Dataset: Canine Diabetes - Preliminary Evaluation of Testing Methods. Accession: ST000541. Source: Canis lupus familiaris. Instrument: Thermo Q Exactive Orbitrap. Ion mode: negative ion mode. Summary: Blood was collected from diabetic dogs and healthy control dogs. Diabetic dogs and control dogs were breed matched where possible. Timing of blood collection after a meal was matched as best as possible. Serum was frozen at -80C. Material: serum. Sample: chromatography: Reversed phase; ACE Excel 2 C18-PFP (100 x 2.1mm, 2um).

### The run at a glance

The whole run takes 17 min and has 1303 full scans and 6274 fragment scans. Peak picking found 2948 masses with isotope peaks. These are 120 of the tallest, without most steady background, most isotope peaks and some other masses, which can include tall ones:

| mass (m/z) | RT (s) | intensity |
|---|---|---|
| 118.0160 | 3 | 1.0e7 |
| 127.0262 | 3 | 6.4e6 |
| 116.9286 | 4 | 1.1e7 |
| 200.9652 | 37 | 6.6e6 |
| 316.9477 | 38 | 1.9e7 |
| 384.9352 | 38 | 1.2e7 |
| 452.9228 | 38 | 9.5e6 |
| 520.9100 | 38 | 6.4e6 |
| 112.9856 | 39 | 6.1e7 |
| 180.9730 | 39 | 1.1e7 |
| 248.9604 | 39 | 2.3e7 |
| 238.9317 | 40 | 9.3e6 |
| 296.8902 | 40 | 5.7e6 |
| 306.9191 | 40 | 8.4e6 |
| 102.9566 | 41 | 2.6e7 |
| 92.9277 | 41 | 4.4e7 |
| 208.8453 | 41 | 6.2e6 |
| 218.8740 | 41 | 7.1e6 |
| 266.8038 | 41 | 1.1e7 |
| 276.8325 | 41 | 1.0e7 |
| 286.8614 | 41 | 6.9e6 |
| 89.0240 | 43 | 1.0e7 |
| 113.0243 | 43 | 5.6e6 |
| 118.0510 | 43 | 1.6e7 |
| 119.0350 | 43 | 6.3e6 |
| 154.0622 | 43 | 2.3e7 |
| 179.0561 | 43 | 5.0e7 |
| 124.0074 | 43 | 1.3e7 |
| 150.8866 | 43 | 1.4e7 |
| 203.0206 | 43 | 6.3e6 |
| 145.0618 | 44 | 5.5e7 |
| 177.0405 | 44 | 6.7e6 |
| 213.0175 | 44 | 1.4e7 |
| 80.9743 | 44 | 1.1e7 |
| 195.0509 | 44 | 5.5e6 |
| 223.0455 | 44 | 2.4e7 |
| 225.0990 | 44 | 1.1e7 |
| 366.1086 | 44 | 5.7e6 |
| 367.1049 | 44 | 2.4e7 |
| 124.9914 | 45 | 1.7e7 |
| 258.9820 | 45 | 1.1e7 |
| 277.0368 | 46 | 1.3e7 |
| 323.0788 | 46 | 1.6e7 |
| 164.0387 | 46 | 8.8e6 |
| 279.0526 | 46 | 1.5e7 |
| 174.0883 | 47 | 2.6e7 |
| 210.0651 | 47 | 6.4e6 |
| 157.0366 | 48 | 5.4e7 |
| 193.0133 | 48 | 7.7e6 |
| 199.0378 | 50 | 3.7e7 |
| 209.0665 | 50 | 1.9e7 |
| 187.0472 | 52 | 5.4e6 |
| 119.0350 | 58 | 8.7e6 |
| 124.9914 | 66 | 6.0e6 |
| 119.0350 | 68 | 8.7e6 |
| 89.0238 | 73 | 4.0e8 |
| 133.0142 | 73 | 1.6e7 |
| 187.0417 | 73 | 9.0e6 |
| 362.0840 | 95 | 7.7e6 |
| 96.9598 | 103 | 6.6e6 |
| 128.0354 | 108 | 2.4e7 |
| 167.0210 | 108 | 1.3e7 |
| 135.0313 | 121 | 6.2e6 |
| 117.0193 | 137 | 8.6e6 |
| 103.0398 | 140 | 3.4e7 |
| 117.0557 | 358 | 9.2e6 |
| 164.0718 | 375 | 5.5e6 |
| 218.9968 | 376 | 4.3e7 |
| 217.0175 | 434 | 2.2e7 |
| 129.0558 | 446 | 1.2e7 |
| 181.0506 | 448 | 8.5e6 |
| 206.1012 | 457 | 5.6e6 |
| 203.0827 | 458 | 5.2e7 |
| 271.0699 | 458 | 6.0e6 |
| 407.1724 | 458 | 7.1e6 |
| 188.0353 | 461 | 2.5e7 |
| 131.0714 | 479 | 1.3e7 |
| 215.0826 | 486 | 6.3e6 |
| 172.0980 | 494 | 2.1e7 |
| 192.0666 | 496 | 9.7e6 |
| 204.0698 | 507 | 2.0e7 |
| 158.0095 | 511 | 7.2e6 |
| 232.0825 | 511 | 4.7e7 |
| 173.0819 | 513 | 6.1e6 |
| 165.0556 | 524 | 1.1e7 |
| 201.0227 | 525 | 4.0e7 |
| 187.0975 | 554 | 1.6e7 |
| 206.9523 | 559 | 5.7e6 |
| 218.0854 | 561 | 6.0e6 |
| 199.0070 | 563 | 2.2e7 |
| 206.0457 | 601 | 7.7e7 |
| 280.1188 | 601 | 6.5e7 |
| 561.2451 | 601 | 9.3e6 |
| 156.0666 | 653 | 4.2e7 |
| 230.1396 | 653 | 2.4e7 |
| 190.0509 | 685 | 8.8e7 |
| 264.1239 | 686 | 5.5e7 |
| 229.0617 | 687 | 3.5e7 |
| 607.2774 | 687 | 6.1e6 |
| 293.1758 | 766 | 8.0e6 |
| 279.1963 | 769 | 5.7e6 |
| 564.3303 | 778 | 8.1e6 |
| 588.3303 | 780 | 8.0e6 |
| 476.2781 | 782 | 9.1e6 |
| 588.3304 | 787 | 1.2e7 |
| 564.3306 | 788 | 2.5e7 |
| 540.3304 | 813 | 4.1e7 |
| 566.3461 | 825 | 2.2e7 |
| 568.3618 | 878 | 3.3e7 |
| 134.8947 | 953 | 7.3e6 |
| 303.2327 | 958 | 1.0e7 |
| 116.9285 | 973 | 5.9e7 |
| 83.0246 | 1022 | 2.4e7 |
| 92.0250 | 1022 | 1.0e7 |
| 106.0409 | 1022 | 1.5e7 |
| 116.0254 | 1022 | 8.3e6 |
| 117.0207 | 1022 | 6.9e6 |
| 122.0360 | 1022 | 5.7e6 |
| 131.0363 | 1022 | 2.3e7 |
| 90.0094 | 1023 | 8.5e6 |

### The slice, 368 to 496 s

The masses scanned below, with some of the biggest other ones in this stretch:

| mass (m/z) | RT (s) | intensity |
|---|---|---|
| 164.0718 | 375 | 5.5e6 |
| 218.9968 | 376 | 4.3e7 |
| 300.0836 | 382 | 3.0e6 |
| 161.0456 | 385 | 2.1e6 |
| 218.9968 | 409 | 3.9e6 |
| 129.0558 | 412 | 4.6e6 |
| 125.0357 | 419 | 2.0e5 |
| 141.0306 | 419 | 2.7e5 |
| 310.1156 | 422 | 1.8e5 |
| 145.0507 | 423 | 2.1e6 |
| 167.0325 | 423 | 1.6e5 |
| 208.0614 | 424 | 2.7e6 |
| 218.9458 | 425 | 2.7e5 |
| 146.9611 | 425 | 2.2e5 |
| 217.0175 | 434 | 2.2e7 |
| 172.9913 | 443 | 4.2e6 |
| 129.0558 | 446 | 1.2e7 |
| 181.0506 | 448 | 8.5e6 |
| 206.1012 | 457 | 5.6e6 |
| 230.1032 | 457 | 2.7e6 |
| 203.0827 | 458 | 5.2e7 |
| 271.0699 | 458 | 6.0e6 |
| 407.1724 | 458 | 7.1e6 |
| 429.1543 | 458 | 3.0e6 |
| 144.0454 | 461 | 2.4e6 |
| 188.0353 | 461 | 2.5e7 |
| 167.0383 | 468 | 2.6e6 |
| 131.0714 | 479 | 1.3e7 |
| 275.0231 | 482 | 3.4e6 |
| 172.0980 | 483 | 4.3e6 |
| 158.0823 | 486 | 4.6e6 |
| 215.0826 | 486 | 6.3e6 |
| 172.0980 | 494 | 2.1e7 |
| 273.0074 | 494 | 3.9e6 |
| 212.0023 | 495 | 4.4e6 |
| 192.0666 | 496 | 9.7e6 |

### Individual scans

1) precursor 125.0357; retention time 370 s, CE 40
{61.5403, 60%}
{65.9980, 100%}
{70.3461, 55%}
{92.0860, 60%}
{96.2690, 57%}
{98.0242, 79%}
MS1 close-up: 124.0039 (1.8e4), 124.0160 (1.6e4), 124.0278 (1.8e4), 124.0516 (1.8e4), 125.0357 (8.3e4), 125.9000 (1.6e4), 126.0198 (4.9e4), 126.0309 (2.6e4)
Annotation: Likely formula C5H6N2O2 ([M-H]-, ion C5H5N2O2-). Much of the strong signal is not assigned to this ion.

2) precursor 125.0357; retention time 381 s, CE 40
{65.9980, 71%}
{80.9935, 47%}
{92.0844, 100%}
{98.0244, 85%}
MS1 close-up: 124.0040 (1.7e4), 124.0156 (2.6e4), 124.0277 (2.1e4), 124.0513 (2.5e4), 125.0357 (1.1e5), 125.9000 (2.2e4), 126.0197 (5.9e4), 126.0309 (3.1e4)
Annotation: Tentative composition C5H5N2O2-. Confidence 0.71.
Assigned peaks:
  65.9980 C3NO- (C2H5NO lost)
  98.0244 C4H4NO2- (HCN lost)

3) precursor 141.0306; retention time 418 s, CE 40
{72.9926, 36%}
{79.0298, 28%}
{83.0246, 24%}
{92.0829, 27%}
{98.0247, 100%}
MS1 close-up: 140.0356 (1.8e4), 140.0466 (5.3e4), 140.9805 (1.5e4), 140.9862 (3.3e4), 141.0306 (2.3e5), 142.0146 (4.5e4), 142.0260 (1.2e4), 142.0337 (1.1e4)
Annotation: Ion formula C5H5N2O3-; adduct and structure open. Confidence 0.99.
Assigned peaks:
  72.9926 C2HO3- (C3H4N2 lost)
  79.0298 C4H3N2- (CH2O3 lost)
  83.0246 C3H3N2O- (C2H2O2 lost)
  98.0247 C4H4NO2- (HNCO lost)

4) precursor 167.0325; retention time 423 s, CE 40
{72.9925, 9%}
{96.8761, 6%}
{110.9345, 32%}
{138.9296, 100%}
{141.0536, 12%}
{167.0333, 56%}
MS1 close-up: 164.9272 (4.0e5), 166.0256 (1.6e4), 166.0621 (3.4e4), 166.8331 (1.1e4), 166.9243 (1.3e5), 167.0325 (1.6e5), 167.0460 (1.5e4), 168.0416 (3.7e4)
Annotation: Ion formula C6H8NaO4-; adduct and structure open. Another ion of the same compound would help confirm this. Much of the strong signal is not assigned to this ion. The spectrum may be mixed.

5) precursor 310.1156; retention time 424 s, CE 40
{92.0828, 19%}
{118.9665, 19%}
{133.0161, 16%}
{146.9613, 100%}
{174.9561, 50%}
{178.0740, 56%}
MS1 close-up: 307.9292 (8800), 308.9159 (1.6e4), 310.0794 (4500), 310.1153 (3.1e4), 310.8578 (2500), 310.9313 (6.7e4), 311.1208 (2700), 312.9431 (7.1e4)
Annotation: Ion formula C12H16N5O5-; adduct and structure open. This scan alone may not settle the call. Much of the strong signal is not assigned to this ion.

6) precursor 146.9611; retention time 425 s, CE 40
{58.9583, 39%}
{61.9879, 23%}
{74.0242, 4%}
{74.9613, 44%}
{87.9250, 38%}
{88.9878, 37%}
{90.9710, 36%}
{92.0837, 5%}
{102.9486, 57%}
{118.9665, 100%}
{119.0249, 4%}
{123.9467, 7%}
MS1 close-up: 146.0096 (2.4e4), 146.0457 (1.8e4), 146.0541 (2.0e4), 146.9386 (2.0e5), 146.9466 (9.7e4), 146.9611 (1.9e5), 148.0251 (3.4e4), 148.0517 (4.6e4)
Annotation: Likely inorganic or metal-containing ion. Confidence 0.80. The spectrum may be mixed.

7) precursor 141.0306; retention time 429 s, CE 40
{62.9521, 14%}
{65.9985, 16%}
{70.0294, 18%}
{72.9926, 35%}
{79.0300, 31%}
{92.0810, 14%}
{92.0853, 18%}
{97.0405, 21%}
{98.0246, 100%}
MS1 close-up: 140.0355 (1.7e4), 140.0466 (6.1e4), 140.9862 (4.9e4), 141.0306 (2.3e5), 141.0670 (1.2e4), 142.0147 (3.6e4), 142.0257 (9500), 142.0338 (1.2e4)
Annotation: Ion formula C5H5N2O3-; adduct and structure open. Confidence 1.00.
Assigned peaks:
  65.9985 C3NO- (C2H5NO2 lost)
  70.0294 C3H4NO- (C2HNO2 lost)
  72.9926 C2HO3- (C3H4N2 lost)
  79.0300 C4H3N2- (CH2O3 lost)
  97.0405 C4H5N2O- (CO2 lost)
  98.0246 C4H4NO2- (HNCO lost)

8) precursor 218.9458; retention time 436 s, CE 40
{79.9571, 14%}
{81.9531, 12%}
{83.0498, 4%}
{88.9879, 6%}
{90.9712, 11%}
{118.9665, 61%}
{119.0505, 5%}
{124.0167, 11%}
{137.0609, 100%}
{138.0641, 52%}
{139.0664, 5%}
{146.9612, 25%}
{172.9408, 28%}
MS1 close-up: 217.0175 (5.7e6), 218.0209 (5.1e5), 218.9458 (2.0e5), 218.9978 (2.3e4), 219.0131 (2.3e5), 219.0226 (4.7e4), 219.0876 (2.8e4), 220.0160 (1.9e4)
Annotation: Likely inorganic or metal-containing ion. This scan alone may not settle the call. Confidence 0.78. The spectrum may be mixed.

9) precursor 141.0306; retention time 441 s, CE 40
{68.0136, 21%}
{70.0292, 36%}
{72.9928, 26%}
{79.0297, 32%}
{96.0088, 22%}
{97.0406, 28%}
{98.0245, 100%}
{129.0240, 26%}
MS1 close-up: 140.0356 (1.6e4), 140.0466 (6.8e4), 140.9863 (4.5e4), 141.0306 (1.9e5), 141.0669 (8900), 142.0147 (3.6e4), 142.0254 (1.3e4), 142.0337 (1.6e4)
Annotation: Ion formula C5H5N2O3-; adduct and structure open. Confidence 1.00.
Assigned peaks:
  68.0136 C3H2NO- (C2H3NO2 lost)
  70.0292 C3H4NO- (C2HNO2 lost)
  72.9928 C2HO3- (C3H4N2 lost)
  79.0297 C4H3N2- (CH2O3 lost)
  96.0088 C4H2NO2- (CH3NO lost)
  97.0406 C4H5N2O- (CO2 lost)
  98.0245 C4H4NO2- (HNCO lost)

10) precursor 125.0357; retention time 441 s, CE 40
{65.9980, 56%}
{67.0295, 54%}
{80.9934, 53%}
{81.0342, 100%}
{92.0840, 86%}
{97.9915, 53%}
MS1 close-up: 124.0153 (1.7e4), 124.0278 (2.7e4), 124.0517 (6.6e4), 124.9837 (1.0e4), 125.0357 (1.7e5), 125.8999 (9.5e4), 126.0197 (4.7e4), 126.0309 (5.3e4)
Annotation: Tentative composition C5H5N2O2-.

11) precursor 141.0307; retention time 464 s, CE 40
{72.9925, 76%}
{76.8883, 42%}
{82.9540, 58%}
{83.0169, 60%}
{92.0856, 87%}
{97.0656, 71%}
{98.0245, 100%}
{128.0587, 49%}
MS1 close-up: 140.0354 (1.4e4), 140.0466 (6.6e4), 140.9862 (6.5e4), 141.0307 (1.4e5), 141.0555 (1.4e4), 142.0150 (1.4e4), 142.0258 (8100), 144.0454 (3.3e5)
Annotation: Tentative composition C5H5N2O3-. Much of the strong signal is not assigned to this ion.

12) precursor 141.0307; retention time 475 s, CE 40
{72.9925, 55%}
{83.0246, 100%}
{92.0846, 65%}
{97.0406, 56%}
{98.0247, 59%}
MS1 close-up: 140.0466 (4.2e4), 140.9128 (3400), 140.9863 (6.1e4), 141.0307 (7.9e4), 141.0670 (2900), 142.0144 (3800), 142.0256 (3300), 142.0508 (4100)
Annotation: Ion formula C5H5N2O3-; adduct and structure open. Confidence 0.99.
Assigned peaks:
  72.9925 C2HO3- (C3H4N2 lost)
  83.0246 C3H3N2O- (C2H2O2 lost)
  97.0406 C4H5N2O- (CO2 lost)
  98.0247 C4H4NO2- (HNCO lost)

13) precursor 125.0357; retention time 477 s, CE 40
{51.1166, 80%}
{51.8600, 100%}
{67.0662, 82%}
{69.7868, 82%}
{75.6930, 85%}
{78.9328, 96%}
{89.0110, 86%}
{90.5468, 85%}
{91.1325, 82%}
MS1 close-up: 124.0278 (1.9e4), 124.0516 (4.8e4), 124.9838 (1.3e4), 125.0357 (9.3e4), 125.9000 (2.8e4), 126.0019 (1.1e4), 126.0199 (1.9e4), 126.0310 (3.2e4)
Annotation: Tentative composition C5H5N2O2-. Much of the strong signal is not assigned to this ion.

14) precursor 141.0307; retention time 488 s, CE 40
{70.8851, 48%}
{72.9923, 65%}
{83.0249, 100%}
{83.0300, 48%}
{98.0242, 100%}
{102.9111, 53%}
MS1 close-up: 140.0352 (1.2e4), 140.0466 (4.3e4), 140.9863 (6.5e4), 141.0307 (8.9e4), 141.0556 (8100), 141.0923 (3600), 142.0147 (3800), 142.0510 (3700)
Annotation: Ion formula C5H5N2O3-; adduct and structure open. Confidence 0.99.
Assigned peaks:
  72.9923 C2HO3- (C3H4N2 lost)
  83.0249 C3H3N2O- (C2H2O2 lost)
  98.0242 C4H4NO2- (HNCO lost)

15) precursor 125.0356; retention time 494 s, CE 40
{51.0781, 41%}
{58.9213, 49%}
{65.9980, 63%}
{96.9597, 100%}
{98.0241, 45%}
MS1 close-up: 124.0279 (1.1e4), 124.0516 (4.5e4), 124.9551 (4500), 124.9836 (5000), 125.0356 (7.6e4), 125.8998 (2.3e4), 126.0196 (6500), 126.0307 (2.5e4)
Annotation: Tentative composition C5H5N2O2-. Much of the strong signal is not assigned to this ion.

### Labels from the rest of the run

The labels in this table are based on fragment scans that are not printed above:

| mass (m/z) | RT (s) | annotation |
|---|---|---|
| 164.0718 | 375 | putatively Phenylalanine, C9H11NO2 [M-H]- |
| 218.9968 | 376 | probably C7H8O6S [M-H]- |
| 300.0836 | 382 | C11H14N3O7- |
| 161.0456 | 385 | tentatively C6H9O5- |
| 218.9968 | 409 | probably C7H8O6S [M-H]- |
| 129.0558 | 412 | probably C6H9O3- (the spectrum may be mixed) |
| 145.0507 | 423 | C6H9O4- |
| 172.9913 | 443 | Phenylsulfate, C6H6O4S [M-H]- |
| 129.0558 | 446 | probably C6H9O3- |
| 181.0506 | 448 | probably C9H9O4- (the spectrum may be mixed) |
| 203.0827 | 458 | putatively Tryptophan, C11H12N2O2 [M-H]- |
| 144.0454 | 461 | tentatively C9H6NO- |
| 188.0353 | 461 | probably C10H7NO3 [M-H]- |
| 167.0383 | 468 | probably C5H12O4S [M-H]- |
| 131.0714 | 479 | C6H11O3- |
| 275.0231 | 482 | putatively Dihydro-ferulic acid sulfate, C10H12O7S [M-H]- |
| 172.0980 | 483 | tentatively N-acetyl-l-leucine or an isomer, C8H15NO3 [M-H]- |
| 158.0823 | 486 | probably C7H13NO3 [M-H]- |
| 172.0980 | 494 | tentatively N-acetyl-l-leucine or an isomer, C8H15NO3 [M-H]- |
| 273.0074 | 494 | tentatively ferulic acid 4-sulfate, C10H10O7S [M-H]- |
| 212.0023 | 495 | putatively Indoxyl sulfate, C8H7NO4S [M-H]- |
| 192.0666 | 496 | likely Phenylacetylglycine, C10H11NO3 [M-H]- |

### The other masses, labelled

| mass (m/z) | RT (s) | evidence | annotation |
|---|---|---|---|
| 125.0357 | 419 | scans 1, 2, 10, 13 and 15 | probably C5H6N2O2 [M-H]- (the spectrum may be mixed) |
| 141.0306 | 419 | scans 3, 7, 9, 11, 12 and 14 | C5H5N2O3- |
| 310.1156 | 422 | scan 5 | probably C12H16N5O5- (the spectrum may be mixed) |
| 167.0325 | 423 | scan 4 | probably C6H8NaO4- (the spectrum may be mixed) |
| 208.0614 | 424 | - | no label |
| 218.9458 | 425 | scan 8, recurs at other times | probably an inorganic or metal-containing ion (perhaps background, or a peak's tail) |
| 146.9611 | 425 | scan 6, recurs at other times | probably an inorganic or metal-containing ion (perhaps background, or a peak's tail) |
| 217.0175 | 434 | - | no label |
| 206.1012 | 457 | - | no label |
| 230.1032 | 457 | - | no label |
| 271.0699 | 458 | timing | probably [M-H+HCOONa]- of the molecule that gives 203.0827 (putatively Tryptophan) |
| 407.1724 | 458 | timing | probably [2M-H]- of the molecule that gives 203.0827 (putatively Tryptophan) |
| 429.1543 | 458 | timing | probably [2M+Na-2H]- of the molecule that gives 203.0827 (putatively Tryptophan) |
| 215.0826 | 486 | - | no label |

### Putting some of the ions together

- At 458 s, 4 masses probably come from one molecule, putatively Tryptophan (C11H12N2O2): 203.0827 [M-H]-, 271.0699 [M-H+HCOONa]-, 407.1724 [2M-H]- and 429.1543 [2M+Na-2H]-.